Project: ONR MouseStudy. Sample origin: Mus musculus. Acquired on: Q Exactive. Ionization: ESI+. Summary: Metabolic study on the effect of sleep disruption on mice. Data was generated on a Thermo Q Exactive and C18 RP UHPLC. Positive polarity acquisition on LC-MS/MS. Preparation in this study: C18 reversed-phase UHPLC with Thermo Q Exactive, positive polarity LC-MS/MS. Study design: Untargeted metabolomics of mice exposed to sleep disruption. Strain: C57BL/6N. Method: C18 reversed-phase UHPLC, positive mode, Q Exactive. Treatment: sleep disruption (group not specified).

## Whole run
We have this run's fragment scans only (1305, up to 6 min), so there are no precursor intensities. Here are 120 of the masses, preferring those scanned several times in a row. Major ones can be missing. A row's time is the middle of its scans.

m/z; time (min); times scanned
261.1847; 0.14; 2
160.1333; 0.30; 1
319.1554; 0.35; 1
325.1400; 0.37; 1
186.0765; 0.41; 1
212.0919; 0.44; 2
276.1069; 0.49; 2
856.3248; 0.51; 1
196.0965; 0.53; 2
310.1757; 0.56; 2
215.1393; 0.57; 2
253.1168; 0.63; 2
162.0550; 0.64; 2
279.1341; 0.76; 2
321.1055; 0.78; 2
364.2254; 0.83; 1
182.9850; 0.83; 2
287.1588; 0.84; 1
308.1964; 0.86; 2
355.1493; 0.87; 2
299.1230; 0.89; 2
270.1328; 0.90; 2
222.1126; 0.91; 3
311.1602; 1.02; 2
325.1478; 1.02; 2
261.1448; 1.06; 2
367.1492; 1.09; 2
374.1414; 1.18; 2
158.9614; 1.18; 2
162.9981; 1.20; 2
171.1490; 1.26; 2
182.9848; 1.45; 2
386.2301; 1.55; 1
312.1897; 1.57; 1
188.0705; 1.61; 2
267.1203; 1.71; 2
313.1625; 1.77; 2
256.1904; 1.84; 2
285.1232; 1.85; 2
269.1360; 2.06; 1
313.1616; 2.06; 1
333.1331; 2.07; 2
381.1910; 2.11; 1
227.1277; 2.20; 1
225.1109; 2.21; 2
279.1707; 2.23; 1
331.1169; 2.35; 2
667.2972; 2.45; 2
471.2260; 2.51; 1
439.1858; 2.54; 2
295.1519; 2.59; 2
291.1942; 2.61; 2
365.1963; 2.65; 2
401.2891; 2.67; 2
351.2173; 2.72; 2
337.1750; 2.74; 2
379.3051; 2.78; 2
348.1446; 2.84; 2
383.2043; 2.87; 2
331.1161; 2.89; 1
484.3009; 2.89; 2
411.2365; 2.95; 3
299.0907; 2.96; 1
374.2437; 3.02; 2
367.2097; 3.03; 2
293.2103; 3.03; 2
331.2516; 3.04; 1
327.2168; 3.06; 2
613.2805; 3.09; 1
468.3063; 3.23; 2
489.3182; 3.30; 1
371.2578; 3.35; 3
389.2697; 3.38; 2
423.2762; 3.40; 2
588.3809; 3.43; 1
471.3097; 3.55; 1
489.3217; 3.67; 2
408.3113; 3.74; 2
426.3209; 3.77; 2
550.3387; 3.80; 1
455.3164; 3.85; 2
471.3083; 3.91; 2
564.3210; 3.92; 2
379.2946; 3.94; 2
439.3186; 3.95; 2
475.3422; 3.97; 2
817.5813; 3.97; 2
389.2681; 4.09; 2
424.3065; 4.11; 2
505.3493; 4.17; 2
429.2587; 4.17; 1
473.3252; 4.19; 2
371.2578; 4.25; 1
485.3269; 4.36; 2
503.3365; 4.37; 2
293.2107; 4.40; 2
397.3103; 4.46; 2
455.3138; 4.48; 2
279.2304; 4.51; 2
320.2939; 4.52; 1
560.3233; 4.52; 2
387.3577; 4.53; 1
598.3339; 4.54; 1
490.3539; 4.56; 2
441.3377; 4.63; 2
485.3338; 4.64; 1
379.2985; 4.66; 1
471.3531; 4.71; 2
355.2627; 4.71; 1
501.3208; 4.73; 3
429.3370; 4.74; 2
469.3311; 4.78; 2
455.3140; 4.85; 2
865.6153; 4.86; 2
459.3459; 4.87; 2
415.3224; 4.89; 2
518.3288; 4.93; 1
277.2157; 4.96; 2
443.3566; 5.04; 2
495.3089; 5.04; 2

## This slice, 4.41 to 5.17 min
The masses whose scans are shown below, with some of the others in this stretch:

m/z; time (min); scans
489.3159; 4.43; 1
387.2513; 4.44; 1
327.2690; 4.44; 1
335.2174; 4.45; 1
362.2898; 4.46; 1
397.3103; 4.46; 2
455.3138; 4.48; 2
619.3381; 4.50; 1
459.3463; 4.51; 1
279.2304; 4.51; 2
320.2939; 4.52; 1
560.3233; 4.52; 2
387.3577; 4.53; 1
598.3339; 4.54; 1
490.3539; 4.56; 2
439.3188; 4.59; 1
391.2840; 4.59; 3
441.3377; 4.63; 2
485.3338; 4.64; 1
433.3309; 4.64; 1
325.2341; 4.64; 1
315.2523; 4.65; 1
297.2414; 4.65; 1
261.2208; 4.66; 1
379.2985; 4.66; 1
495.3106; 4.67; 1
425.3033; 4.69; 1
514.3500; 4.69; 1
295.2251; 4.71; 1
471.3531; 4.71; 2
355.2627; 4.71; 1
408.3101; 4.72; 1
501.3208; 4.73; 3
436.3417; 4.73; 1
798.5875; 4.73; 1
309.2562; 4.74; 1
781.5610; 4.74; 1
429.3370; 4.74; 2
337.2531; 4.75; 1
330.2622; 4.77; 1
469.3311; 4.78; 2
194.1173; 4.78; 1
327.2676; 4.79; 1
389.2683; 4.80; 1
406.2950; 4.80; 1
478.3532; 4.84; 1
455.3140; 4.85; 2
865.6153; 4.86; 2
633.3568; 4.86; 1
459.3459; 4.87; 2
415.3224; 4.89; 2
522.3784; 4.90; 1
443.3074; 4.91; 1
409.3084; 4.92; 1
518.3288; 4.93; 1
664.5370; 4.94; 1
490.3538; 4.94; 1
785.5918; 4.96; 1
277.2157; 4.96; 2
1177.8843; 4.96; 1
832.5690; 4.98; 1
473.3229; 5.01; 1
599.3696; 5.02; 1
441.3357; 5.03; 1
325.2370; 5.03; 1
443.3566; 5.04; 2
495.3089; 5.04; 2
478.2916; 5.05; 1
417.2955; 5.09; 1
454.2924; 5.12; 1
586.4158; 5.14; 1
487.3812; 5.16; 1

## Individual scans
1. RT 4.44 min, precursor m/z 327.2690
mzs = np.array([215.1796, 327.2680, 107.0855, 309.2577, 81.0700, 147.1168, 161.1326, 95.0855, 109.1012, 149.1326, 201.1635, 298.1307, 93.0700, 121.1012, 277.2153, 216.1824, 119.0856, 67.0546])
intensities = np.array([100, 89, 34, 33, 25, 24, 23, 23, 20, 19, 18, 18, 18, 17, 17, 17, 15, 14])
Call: The ion is C23H35O+.
Peaks: 67.0546 C5H7+ | 81.0700 C6H9+ | 93.0700 C7H9+ | 95.0855 C7H11+ | 107.0855 C8H11+ | 109.1012 C8H13+ | 119.0856 C9H11+ | 147.1168 C11H15+ (C12H20O lost) | 149.1326 C11H17+ (C12H18O lost) | 161.1326 C12H17+ (C11H18O lost) | 201.1635 C15H21+ (C8H14O lost) | 215.1796 C16H23+ (C7H12O lost) | 309.2577 C23H33+ (H2O lost) | 327.2680 C23H35O+ (precursor)

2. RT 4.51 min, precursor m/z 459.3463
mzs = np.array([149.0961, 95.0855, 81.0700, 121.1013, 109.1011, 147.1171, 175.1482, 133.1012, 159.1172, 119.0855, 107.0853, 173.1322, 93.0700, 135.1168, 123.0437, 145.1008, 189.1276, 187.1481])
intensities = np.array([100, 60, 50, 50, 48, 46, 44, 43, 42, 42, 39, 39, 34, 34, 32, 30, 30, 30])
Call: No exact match. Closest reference: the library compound, CC(C(O)C=CC(C)(C)O)C1CCC2(C)C3C(=O)C=C4C(CCC(O)C4(C)C)C3(C)CCC12C ([M+H]+ 473.3625), shifted by -14.0157 (-CH2). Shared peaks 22, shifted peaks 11. So [M+H]+ of C29H46O4. Reads as one CH2 fewer (demethylated form or lower homolog). The scaffold is a hypothesis.
Peaks: 81.0700 C6H9+ | 93.0700 C7H9+ | 95.0855 C7H11+ | 107.0853 C8H11+ | 109.1011 C8H13+ | 119.0855 C9H11+ | 133.1012 C10H13+ | 135.1168 C10H15+ | 145.1008 C11H13+ | 147.1171 C11H15+ | 149.0961 C10H13O+ | 159.1172 C12H15+ | 173.1322 C13H17+ | 175.1482 C13H19+ | 187.1481 C14H19+ | 189.1276 C13H17O+

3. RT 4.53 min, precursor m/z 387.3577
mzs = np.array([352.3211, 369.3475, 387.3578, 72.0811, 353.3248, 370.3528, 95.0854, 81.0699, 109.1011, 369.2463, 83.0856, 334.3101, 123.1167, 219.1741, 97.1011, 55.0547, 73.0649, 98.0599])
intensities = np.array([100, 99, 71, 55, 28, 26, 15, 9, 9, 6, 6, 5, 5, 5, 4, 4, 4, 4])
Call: C22H47N2O3+; most likely C22H46N2O3 as [M+H]+. No structure assigned.
Possible structures for C22H46N2O3 [M+H]+ (probability): CCCCCCCCC(O)C(O)CCCCCCCC(=O)NCCCCN (in silico), p=0.11 | something else, p=0.89
Peaks: 72.0811 C4H10N+ | 81.0699 C6H9+ | 83.0856 C6H11+ | 95.0854 C7H11+ | 97.1011 C7H13+ | 109.1011 C8H13+ | 123.1167 C9H15+ | 334.3101 C22H40NO+ (2 H2O + NH3 lost) | 352.3211 C22H42NO2+ (H2O + NH3 lost) | 369.3475 C22H45N2O2+ (H2O lost) | 387.3578 C22H47N2O3+ (precursor)

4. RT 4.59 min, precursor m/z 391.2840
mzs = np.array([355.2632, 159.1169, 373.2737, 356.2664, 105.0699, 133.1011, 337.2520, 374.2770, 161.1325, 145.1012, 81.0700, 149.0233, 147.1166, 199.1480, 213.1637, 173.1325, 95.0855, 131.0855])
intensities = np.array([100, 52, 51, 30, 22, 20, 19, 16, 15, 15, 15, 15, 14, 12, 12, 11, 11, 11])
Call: Likely cholic acid, CC(CCC(=O)O)C1CCC2C3C(O)CC4CC(O)CCC4(C)C3CC(O)C12C or a close isomer (C24H40O5, [M+H-H2O]+). Class: Steroids and steroid derivatives.
Possible structures (probability): cholic acid, CC(CCC(=O)O)C1CCC2C3C(O)CC4CC(O)CCC4(C)C3CC(O)C12C as [M+H-H2O]+, p=0.35 | CC(CCC(=O)O)C1CCC2C3CCC4CC(O)CCC4(C)C34OC4CC12C as [M+H]+, p=0.04 | 3beta-Hydroxy-11-oxo-5beta-cholan-24-oic Acid, CC(CCC(=O)O)C1CCC2C3CCC4CC(O)CCC4(C)C3C(=O)CC12C as [M+H]+, p=0.04 | CC(CCC(=O)O)C1CCC2C3C(O)CC4CC(O)CCC4(C)C3C(O)CC12C as [M+H-H2O]+, p=0.04 | 3alpha,12alpha,15alpha-Trihydroxy-5beta-cholan-24-oic Acid, CC(CCC(=O)O)C1CC(O)C2C3CCC4CC(O)CCC4(C)C3CC(O)C12C as [M+H-H2O]+, p=0.04 | something else, p=0.49
Peaks: 81.0700 C6H9+ | 95.0855 C7H11+ | 105.0699 C8H9+ | 131.0855 C10H11+ | 133.1011 C10H13+ | 145.1012 C11H13+ | 147.1166 C11H15+ | 149.0233 C8H5O3+ | 159.1169 C12H15+ | 161.1325 C12H17+ | 173.1325 C13H17+ | 199.1480 C15H19+ (C9H20O4 lost) | 213.1637 C16H21+ (C8H18O4 lost) | 337.2520 C24H33O+ (3 H2O lost) | 355.2632 C24H35O2+ (2 H2O lost) | 373.2737 C24H37O3+ (H2O lost)

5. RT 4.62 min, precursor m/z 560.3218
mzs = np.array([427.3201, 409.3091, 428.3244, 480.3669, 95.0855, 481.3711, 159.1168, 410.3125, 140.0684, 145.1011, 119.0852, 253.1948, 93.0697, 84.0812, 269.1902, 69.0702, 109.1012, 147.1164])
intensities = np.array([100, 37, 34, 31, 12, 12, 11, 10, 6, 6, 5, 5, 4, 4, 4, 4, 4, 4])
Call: The ion is C28H50NO8S+.

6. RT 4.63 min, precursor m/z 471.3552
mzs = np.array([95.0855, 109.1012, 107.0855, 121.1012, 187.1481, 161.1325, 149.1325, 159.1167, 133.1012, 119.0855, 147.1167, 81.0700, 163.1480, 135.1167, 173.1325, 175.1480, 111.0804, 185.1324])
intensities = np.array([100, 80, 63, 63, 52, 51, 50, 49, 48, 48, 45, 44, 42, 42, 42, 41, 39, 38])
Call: Low-mass fragments fit 173.1325 C13H17+, 163.1480 C12H19+, 161.1325 C12H17+, 159.1167 C12H15+, 149.1325 C11H17+, 147.1167 C11H15+, 135.1167 C10H15+, 133.1012 C10H13+, 119.0855 C9H11+, 109.1012 C8H13+, 107.0855 C8H11+, 95.0855 C7H11+, 81.0700 C6H9+. Formula candidates: C29H47N2O3+, score 0.47. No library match.

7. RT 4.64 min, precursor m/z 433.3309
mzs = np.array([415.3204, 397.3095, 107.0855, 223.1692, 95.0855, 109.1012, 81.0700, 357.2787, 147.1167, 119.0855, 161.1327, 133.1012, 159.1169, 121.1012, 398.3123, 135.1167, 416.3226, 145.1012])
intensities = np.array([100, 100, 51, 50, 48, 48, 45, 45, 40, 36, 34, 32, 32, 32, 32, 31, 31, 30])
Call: The ion is C27H45O4+.
Peaks: 81.0700 C6H9+ | 95.0855 C7H11+ | 107.0855 C8H11+ | 109.1012 C8H13+ | 119.0855 C9H11+ | 133.1012 C10H13+ | 135.1167 C10H15+ | 145.1012 C11H13+ | 147.1167 C11H15+ | 159.1169 C12H15+ | 161.1327 C12H17+ | 223.1692 C14H23O2+ | 357.2787 C24H37O2+ (C3H8O2 lost) | 397.3095 C27H41O2+ (2 H2O lost) | 415.3204 C27H43O3+ (H2O lost)

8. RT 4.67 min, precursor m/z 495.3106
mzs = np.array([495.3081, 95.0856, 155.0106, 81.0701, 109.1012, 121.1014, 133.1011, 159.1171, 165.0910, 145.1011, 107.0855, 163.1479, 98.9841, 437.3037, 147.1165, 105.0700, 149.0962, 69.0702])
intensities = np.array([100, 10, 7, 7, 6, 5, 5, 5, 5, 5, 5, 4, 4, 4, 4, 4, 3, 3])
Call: C29H44NaO5+; most likely C29H44O5 as [M+Na]+. No structure assigned. This ion alone may not settle the call.
Peaks: 69.0702 C5H9+ | 81.0701 C6H9+ | 95.0856 C7H11+ | 105.0700 C8H9+ | 107.0855 C8H11+ | 109.1012 C8H13+ | 133.1011 C10H13+ | 145.1011 C11H13+ | 147.1165 C11H15+ | 149.0962 C10H13O+ | 159.1171 C12H15+ | 163.1479 C12H19+ | 165.0910 C10H13O2+ | 495.3081 C29H44NaO5+ (precursor)

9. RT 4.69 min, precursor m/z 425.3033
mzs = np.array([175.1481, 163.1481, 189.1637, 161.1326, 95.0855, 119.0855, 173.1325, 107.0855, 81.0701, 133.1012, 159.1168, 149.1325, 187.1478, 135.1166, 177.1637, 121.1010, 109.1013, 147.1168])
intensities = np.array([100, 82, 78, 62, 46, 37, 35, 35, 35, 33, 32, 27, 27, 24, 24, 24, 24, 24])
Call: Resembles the [M+H]+ spectrum of 3-Hydroxy-11-ursen-28,13-olide (CC1CCC23CCC4(C)C5(C)CCC6C(C)(C)C(O)CCC6(C)C5C=CC4(OC2=O)C3C1C, m/z 455.3520); the precursor differs by -C2H6. 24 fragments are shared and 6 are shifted. That gives C28H40O3 ([M+H]+). Treat the relationship as a lead only.
Peaks: 81.0701 C6H9+ | 95.0855 C7H11+ | 107.0855 C8H11+ | 109.1013 C8H13+ | 119.0855 C9H11+ | 133.1012 C10H13+ | 135.1166 C10H15+ | 147.1168 C11H15+ | 149.1325 C11H17+ | 159.1168 C12H15+ | 161.1326 C12H17+ | 163.1481 C12H19+ | 173.1325 C13H17+ | 175.1481 C13H19+ | 177.1637 C13H21+ | 187.1478 C14H19+ | 189.1637 C14H21+

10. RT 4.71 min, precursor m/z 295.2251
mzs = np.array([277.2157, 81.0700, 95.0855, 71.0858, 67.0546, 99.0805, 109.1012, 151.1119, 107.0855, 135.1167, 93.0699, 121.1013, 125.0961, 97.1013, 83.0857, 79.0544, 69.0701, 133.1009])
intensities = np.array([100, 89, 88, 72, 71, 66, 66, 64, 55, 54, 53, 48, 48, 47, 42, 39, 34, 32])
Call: The ion is C18H31O3+.
Peaks: 67.0546 C5H7+ | 69.0701 C5H9+ | 71.0858 C5H11+ | 79.0544 C6H7+ | 81.0700 C6H9+ | 83.0857 C6H11+ | 93.0699 C7H9+ | 95.0855 C7H11+ | 97.1013 C7H13+ (C11H18O3 lost) | 99.0805 C6H11O+ (C12H20O2 lost) | 107.0855 C8H11+ (C10H20O3 lost) | 109.1012 C8H13+ (C10H18O3 lost) | 125.0961 C8H13O+ (C10H18O2 lost) | 133.1009 C10H13+ (C8H18O3 lost) | 135.1167 C10H15+ (C8H16O3 lost) | 151.1119 C10H15O+ (C8H16O2 lost) | 277.2157 C18H29O2+ (H2O lost)

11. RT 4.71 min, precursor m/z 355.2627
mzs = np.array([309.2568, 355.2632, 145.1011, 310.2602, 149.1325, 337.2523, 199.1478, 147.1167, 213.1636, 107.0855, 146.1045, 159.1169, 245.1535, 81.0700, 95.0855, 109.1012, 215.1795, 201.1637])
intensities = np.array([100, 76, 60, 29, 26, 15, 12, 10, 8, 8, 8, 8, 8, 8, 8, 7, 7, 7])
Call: The ion is C24H35O2+. Class: Steroids and steroid derivatives. Possibly formed in the source.
Peaks: 81.0700 C6H9+ | 95.0855 C7H11+ | 107.0855 C8H11+ | 109.1012 C8H13+ | 145.1011 C11H13+ | 147.1167 C11H15+ | 149.1325 C11H17+ | 159.1169 C12H15+ (C12H20O2 lost) | 199.1478 C15H19+ (C9H16O2 lost) | 201.1637 C15H21+ (C9H14O2 lost) | 213.1636 C16H21+ (C8H14O2 lost) | 215.1795 C16H23+ (C8H12O2 lost) | 245.1535 C16H21O2+ (C8H14 lost) | 309.2568 C23H33+ (CH2O2 lost) | 337.2523 C24H33O+ (H2O lost) | 355.2632 C24H35O2+ (precursor)

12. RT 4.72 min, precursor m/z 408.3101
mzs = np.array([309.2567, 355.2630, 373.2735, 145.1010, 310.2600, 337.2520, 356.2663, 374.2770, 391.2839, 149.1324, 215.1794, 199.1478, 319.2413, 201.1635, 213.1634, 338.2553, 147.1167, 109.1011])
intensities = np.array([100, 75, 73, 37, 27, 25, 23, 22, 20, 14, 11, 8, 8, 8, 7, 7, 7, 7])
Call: Formula C24H38O4, ion [M+NH4]+. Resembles 12-Ketolithocholic acid (CC12CCC(O)CC1CCC1C2CC(=O)C2(C)C(C(C)CCC(=O)O)CCC12) but not peak for peak; possibly an isomer. Compound class: Lipids and lipid-like molecules > Steroids and steroid derivatives.
Peaks: 109.1011 C8H13+ | 145.1010 C11H13+ | 147.1167 C11H15+ | 149.1324 C11H17+ | 199.1478 C15H19+ | 201.1635 C15H21+ | 213.1634 C16H21+ | 215.1794 C16H23+ (C8H19NO4 lost) | 309.2567 C23H33+ | 337.2520 C24H33O+ | 355.2630 C24H35O2+ (2 H2O + NH3 lost) | 373.2735 C24H37O3+ (H2O + NH3 lost) | 391.2839 C24H39O4+ (NH3 lost)

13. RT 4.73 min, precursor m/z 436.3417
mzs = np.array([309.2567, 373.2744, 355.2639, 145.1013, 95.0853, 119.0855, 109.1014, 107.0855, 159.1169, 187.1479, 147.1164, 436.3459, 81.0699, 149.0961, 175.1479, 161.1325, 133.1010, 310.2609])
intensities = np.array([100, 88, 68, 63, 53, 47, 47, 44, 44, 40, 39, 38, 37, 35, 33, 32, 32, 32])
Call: The ion is C26H46NO4+. Class: Steroids and steroid derivatives.
Peaks: 81.0699 C6H9+ | 95.0853 C7H11+ | 107.0855 C8H11+ | 109.1014 C8H13+ | 119.0855 C9H11+ | 133.1010 C10H13+ | 145.1013 C11H13+ | 147.1164 C11H15+ | 149.0961 C10H13O+ | 159.1169 C12H15+ | 161.1325 C12H17+ | 175.1479 C13H19+ | 187.1479 C14H19+ | 309.2567 C23H33+ | 355.2639 C24H35O2+ | 373.2744 C24H37O3+ | 436.3459 C26H46NO4+ (precursor)

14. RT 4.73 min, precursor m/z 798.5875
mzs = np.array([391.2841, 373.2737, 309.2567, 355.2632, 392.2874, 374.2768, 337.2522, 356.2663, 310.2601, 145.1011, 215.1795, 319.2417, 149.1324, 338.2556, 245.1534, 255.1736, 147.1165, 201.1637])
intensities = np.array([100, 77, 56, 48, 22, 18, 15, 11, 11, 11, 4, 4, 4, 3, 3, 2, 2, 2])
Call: Comes out with scan 12, and together they fit one molecule, C24H38O4, as [M+NH4]+ there and [2M+NH4]+ here. Likely 12-Ketolithocholic acid, CC(CCC(=O)O)C1CCC2C3CCC4CC(O)CCC4(C)C3CC(=O)C12C or a close isomer (C24H38O4, [2M+NH4]+). Class: Steroids and steroid derivatives. This ion alone may not settle the call.
Peaks: 145.1011 C11H13+ | 215.1795 C16H23+ | 309.2567 C23H33+ | 337.2522 C24H33O+ | 355.2632 C24H35O2+ | 373.2737 C24H37O3+ | 391.2841 C24H39O4+

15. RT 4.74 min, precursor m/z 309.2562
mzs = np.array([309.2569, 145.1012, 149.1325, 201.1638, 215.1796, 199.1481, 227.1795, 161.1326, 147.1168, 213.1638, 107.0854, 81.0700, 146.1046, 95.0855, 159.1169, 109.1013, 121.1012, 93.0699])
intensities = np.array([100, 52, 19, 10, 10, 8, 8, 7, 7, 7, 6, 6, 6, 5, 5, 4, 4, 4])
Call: The ion is C23H33+. Possibly formed in the source.
Peaks: 81.0700 C6H9+ | 93.0699 C7H9+ | 95.0855 C7H11+ | 107.0854 C8H11+ | 109.1013 C8H13+ | 145.1012 C11H13+ (C12H20 lost) | 147.1168 C11H15+ (C12H18 lost) | 149.1325 C11H17+ (C12H16 lost) | 159.1169 C12H15+ (C11H18 lost) | 161.1326 C12H17+ (C11H16 lost) | 199.1481 C15H19+ (C8H14 lost) | 201.1638 C15H21+ (C8H12 lost) | 213.1638 C16H21+ (C7H12 lost) | 215.1796 C16H23+ (C7H10 lost) | 227.1795 C17H23+ (C6H10 lost) | 309.2569 C23H33+ (precursor)

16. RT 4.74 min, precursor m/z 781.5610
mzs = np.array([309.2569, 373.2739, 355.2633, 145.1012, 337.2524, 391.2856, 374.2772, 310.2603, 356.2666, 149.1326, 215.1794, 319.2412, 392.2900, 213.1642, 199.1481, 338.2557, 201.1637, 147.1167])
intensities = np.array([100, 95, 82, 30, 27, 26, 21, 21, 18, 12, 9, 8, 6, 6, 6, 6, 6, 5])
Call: Elutes with scan 14, and the two masses fit one molecule, C24H38O4, as [2M+NH4]+ there and [2M+H]+ here. So this ion is probably C48H77O8+.
Peaks: 145.1012 C11H13+ | 147.1167 C11H15+ | 149.1326 C11H17+ | 199.1481 C15H19+ | 201.1637 C15H21+ | 213.1642 C16H21+ | 215.1794 C16H23+ | 309.2569 C23H33+ | 319.2412 C24H31+ | 337.2524 C24H33O+ | 355.2633 C24H35O2+ | 373.2739 C24H37O3+ | 391.2856 C24H39O4+

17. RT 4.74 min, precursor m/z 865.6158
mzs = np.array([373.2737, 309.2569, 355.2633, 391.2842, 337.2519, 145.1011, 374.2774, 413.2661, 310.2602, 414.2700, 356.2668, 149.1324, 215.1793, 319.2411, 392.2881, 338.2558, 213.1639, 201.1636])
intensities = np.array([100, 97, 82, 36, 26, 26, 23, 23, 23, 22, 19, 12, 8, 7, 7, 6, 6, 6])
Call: Low-mass fragments fit 149.1324 C11H17+, 145.1011 C11H13+. No formula scored well. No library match.

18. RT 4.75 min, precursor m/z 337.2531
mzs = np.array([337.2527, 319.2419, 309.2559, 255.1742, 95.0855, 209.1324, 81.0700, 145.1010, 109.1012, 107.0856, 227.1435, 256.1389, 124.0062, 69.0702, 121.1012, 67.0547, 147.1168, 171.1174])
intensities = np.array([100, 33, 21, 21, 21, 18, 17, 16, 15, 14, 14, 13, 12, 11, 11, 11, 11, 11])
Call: The ion is C24H33O+.
Peaks: 67.0547 C5H7+ | 69.0702 C5H9+ | 81.0700 C6H9+ | 95.0855 C7H11+ | 107.0856 C8H11+ | 109.1012 C8H13+ | 145.1010 C11H13+ (C13H20O lost) | 147.1168 C11H15+ (C13H18O lost) | 171.1174 C13H15+ (C11H18O lost) | 209.1324 C16H17+ (C8H16O lost) | 227.1435 C16H19O+ (C8H14 lost) | 255.1742 C18H23O+ (C6H10 lost) | 309.2559 C23H33+ (CO lost) | 319.2419 C24H31+ (H2O lost) | 337.2527 C24H33O+ (precursor)

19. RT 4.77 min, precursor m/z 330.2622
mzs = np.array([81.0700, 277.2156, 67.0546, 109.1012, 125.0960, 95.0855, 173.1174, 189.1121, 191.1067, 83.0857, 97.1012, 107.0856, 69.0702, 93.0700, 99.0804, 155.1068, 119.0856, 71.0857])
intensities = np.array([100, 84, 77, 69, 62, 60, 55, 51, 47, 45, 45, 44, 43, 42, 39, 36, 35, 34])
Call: The ion is C18H36NO4+. This ion alone may not settle the call.
Peaks: 67.0546 C5H7+ | 69.0702 C5H9+ | 71.0857 C5H11+ | 81.0700 C6H9+ | 83.0857 C6H11+ | 93.0700 C7H9+ | 95.0855 C7H11+ | 97.1012 C7H13+ | 99.0804 C6H11O+ | 107.0856 C8H11+ | 109.1012 C8H13+ | 119.0856 C9H11+ | 125.0960 C8H13O+ | 155.1068 C9H15O2+ (C9H21NO2 lost) | 173.1174 C9H17O3+ (C9H19NO lost) | 189.1121 C9H17O4+ (C9H19N lost) | 277.2156 C18H29O2+ (2 H2O + NH3 lost)

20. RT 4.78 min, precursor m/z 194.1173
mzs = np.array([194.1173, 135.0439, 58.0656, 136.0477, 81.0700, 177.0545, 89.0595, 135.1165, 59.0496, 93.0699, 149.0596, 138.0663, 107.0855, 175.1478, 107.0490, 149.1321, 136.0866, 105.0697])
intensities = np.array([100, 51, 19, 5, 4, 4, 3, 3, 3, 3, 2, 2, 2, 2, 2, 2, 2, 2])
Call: The ion is C11H16NO2+.
Possible structures for C11H16NO2 [M]+ (probability): (4-carboxyphenyl)methyl-trimethylazanium, C[N+](C)(C)Cc1ccc(C(=O)O)cc1, p=0.15 | something else, p=0.85
Peaks: 58.0656 C3H8N+ (C8H8O2 lost) | 59.0496 C3H7O+ (C8H9NO lost) | 81.0700 C6H9+ (C5H7NO2 lost) | 93.0699 C7H9+ (C4H7NO2 lost) | 107.0855 C8H11+ (C3H5NO2 lost) | 135.0439 C8H7O2+ (C3H9N lost) | 135.1165 C10H15+ (CHNO2 lost) | 149.0596 C9H9O2+ (C2H7N lost) | 194.1173 C11H16NO2+ (precursor)

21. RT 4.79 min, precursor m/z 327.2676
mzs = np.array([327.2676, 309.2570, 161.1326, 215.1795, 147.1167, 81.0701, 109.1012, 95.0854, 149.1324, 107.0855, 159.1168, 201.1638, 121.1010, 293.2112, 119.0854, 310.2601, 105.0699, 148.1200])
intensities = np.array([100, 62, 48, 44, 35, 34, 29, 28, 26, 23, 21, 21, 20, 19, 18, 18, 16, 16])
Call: The ion is C23H35O+. Class: Steroids and steroid derivatives.
Peaks: 81.0701 C6H9+ | 95.0854 C7H11+ | 105.0699 C8H9+ | 107.0855 C8H11+ | 109.1012 C8H13+ | 119.0854 C9H11+ | 147.1167 C11H15+ (C12H20O lost) | 149.1324 C11H17+ (C12H18O lost) | 159.1168 C12H15+ (C11H20O lost) | 161.1326 C12H17+ (C11H18O lost) | 201.1638 C15H21+ (C8H14O lost) | 215.1795 C16H23+ (C7H12O lost) | 309.2570 C23H33+ (H2O lost) | 327.2676 C23H35O+ (precursor)

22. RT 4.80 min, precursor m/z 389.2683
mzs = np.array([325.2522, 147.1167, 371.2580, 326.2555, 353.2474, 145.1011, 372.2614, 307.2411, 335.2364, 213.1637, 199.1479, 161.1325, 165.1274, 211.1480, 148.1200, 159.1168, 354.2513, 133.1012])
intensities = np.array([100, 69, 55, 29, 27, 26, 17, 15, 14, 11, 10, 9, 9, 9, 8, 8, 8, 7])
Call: The ion is C24H37O4+. Class: Steroids and steroid derivatives.
Peaks: 133.1012 C10H13+ | 145.1011 C11H13+ | 147.1167 C11H15+ | 159.1168 C12H15+ | 161.1325 C12H17+ | 165.1274 C11H17O+ | 199.1479 C15H19+ (C9H18O4 lost) | 211.1480 C16H19+ (C8H18O4 lost) | 213.1637 C16H21+ (C8H16O4 lost) | 307.2411 C23H31+ | 325.2522 C23H33O+ (CH2O2 + H2O lost) | 335.2364 C24H31O+ (3 H2O lost) | 353.2474 C24H33O2+ (2 H2O lost) | 371.2580 C24H35O3+ (H2O lost)

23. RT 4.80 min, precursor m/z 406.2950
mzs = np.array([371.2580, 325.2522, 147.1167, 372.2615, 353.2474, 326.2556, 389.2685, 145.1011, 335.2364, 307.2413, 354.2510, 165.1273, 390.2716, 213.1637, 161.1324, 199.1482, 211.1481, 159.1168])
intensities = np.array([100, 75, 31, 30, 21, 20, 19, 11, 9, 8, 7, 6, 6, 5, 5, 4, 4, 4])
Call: C24H40NO4+; most likely C24H36O4 as [M+NH4]+. No structure assigned. Class: Steroids and steroid derivatives.
Possible structures for C24H36O4 [M+NH4]+ (probability): 3,12-Diketocholanic acid, CC(CCC(=O)O)C1CCC2C3CCC4CC(=O)CCC4(C)C3CC(=O)C12C, p=0.45 | 3,7-Diketocholanic acid, CC(CCC(=O)O)C1CCC2C3C(=O)CC4CC(=O)CCC4(C)C3CCC12C, p=0.07 | something else, p=0.48
Peaks: 145.1011 C11H13+ | 147.1167 C11H15+ | 161.1324 C12H17+ | 165.1273 C11H17O+ | 199.1482 C15H19+ | 213.1637 C16H21+ (C8H19NO4 lost) | 307.2413 C23H31+ | 325.2522 C23H33O+ | 335.2364 C24H31O+ | 353.2474 C24H33O2+ (2 H2O + NH3 lost) | 371.2580 C24H35O3+ (H2O + NH3 lost) | 389.2685 C24H37O4+ (NH3 lost)

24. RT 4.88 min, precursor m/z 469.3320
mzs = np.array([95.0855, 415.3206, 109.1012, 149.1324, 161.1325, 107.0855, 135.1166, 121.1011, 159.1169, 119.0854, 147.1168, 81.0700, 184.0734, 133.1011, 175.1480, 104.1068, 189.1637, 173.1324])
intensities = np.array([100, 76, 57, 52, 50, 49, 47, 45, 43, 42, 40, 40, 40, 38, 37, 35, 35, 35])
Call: Low-mass fragments fit 173.1324 C13H17+, 161.1325 C12H17+, 159.1169 C12H15+, 149.1324 C11H17+, 147.1168 C11H15+, 135.1166 C10H15+, 133.1011 C10H13+, 119.0854 C9H11+, 109.1012 C8H13+, 107.0855 C8H11+, 104.1068 C5H14NO+, 95.0855 C7H11+, 81.0700 C6H9+. Often a marker: 104.1068 (choline); isomers are possible. No formula scored well. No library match.

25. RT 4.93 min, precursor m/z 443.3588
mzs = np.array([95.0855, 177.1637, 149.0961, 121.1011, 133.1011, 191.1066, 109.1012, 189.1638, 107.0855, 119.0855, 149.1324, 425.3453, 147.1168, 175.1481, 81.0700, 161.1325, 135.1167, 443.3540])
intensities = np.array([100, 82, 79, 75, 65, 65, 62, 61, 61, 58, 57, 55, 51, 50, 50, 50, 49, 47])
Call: Low-mass fragments fit 161.1325 C12H17+, 149.1324 C11H17+, 147.1168 C11H15+, 135.1167 C10H15+, 133.1011 C10H13+, 119.0855 C9H11+, 109.1012 C8H13+, 107.0855 C8H11+, 95.0855 C7H11+, 81.0700 C6H9+. No formula scored well. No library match.

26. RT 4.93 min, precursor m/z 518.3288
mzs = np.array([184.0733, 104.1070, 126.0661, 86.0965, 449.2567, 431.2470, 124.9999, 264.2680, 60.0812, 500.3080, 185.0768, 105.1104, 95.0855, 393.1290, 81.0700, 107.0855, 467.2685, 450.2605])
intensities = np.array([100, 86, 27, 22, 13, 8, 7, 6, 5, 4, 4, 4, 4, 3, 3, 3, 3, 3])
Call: Low-mass fragments fit 104.1070 C5H14NO+, 86.0965 C5H12N+, 60.0812 C3H10N+. Often a marker: 104.1070 (choline); isomers are possible. No formula scored well. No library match.

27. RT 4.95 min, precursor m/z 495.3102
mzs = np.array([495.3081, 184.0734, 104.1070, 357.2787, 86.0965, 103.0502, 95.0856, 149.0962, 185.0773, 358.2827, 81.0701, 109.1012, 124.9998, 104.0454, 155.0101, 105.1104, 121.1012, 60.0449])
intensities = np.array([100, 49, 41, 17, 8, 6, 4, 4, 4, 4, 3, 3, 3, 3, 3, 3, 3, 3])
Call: Low-mass fragments fit 109.1012 C8H13+, 104.1070 C5H14NO+, 103.0502 C3H7N2O2+, 95.0856 C7H11+, 86.0965 C5H12N+, 81.0701 C6H9+, 60.0449 C2H6NO+. Often a marker: 104.1070 (choline); isomers are possible. No formula scored well. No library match.

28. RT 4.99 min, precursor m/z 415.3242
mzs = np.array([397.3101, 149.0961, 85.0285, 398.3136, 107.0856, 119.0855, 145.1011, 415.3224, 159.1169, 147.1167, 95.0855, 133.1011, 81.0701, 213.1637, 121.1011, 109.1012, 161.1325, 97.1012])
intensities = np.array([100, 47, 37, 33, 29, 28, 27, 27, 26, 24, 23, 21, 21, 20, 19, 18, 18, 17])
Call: Low-mass fragments fit 161.1325 C12H17+, 159.1169 C12H15+, 147.1167 C11H15+, 145.1011 C11H13+, 133.1011 C10H13+, 119.0855 C9H11+, 109.1012 C8H13+, 107.0856 C8H11+, 97.1012 C7H13+, 95.0855 C7H11+, 85.0285 C4H5O2+, 81.0701 C6H9+. No formula scored well. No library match.

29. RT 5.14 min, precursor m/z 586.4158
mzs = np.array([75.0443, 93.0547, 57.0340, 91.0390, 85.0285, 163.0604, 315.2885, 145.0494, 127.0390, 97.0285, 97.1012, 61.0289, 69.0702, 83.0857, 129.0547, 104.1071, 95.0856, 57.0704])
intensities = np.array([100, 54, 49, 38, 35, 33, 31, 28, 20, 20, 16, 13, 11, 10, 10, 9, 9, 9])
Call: Tentative composition C28H60NO11+.
Peaks: 57.0340 C3H5O+ | 57.0704 C4H9+ | 61.0289 C2H5O2+ | 69.0702 C5H9+ | 75.0443 C3H7O2+ | 83.0857 C6H11+ | 85.0285 C4H5O2+ | 91.0390 C3H7O3+ | 93.0547 C3H9O3+ | 95.0856 C7H11+ | 97.0285 C5H5O2+ | 97.1012 C7H13+ | 127.0390 C6H7O3+ | 129.0547 C6H9O3+ | 145.0494 C6H9O4+ | 163.0604 C6H11O5+ | 315.2885 C19H39O3+

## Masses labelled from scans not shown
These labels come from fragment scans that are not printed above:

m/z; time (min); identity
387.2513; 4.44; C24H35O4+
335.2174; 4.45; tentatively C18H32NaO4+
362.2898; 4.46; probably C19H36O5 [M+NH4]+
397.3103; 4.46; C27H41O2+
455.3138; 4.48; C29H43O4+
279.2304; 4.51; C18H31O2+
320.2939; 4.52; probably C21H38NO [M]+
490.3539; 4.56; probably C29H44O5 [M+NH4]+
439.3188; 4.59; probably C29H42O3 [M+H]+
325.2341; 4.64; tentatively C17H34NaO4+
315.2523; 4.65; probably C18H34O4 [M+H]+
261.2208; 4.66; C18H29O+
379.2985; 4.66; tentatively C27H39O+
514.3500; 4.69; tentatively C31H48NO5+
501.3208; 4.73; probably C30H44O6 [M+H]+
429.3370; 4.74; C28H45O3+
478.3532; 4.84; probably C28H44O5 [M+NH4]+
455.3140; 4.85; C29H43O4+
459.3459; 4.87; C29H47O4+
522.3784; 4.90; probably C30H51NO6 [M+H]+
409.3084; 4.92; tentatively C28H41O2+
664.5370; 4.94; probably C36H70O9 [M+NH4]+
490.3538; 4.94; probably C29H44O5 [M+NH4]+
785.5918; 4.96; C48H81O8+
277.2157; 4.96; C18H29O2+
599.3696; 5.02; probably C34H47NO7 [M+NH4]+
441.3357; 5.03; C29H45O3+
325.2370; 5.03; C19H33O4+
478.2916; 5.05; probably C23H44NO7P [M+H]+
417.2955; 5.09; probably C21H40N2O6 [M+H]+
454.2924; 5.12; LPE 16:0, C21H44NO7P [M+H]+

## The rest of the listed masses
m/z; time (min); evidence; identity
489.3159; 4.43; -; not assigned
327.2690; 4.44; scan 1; C23H35O+
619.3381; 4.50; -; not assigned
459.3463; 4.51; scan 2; probably C29H46O4 [M+H]+
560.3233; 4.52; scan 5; probably C28H50NO8S+
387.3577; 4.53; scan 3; probably C22H46N2O3 [M+H]+
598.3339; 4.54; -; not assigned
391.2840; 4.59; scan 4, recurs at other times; likely cholic acid or an isomer, C24H40O5 [M+H-H2O]+ (perhaps background, or a peak's tail)
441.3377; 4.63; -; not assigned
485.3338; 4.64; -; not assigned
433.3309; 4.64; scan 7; C27H45O4+
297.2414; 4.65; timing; probably [M+H-H2O]+ of the molecule that gives 315.2523 (C18H34O4)
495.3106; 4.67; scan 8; probably C29H44O5 [M+Na]+
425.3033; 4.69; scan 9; probably C28H40O3 [M+H]+
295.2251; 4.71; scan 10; C18H31O3+
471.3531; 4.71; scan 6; not assigned
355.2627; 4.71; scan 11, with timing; probably [M+H-2H2O]+ of the molecule that gives 798.5875 (likely 12-Ketolithocholic acid or an isomer)
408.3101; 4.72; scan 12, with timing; probably [M+NH4]+ of the molecule that gives 798.5875 (likely 12-Ketolithocholic acid or an isomer)
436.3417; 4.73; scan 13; C26H46NO4+
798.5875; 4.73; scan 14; likely 12-Ketolithocholic acid or an isomer, C24H38O4 [2M+NH4]+
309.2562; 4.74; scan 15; probably C23H33+
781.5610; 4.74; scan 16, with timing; probably [2M+H]+ of the molecule that gives 798.5875 (likely 12-Ketolithocholic acid or an isomer)
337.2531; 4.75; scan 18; C24H33O+
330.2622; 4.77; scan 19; probably C18H36NO4+
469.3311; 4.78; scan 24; not assigned
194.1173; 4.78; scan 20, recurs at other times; C11H16NO2+ (perhaps background, or a peak's tail)
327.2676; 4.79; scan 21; C23H35O+
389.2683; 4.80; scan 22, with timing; probably [M+H]+ of the molecule that gives 406.2950 (C24H36O4)
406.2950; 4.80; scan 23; probably C24H36O4 [M+NH4]+
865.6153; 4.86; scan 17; not assigned
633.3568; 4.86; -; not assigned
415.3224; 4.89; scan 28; not assigned
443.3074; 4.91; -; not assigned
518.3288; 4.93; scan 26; not assigned
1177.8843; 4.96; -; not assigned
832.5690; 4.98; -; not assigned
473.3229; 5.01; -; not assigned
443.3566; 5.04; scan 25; not assigned
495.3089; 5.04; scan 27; not assigned
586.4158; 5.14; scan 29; tentatively C28H60NO11+
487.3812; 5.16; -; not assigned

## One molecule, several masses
- At 4.65 min, 2 masses probably come from one molecule, C18H34O4: 315.2523 [M+H]+ and 297.2414 [M+H-H2O]+.
- At 4.73 min, 4 masses probably come from one molecule, likely 12-Ketolithocholic acid or an isomer (C24H38O4): 798.5875 [2M+NH4]+, 408.3101 [M+NH4]+, 355.2627 [M+H-2H2O]+ and 781.5610 [2M+H]+.
- At 4.80 min, 2 masses probably come from one molecule, C24H36O4: 406.2950 [M+NH4]+ and 389.2683 [M+H]+.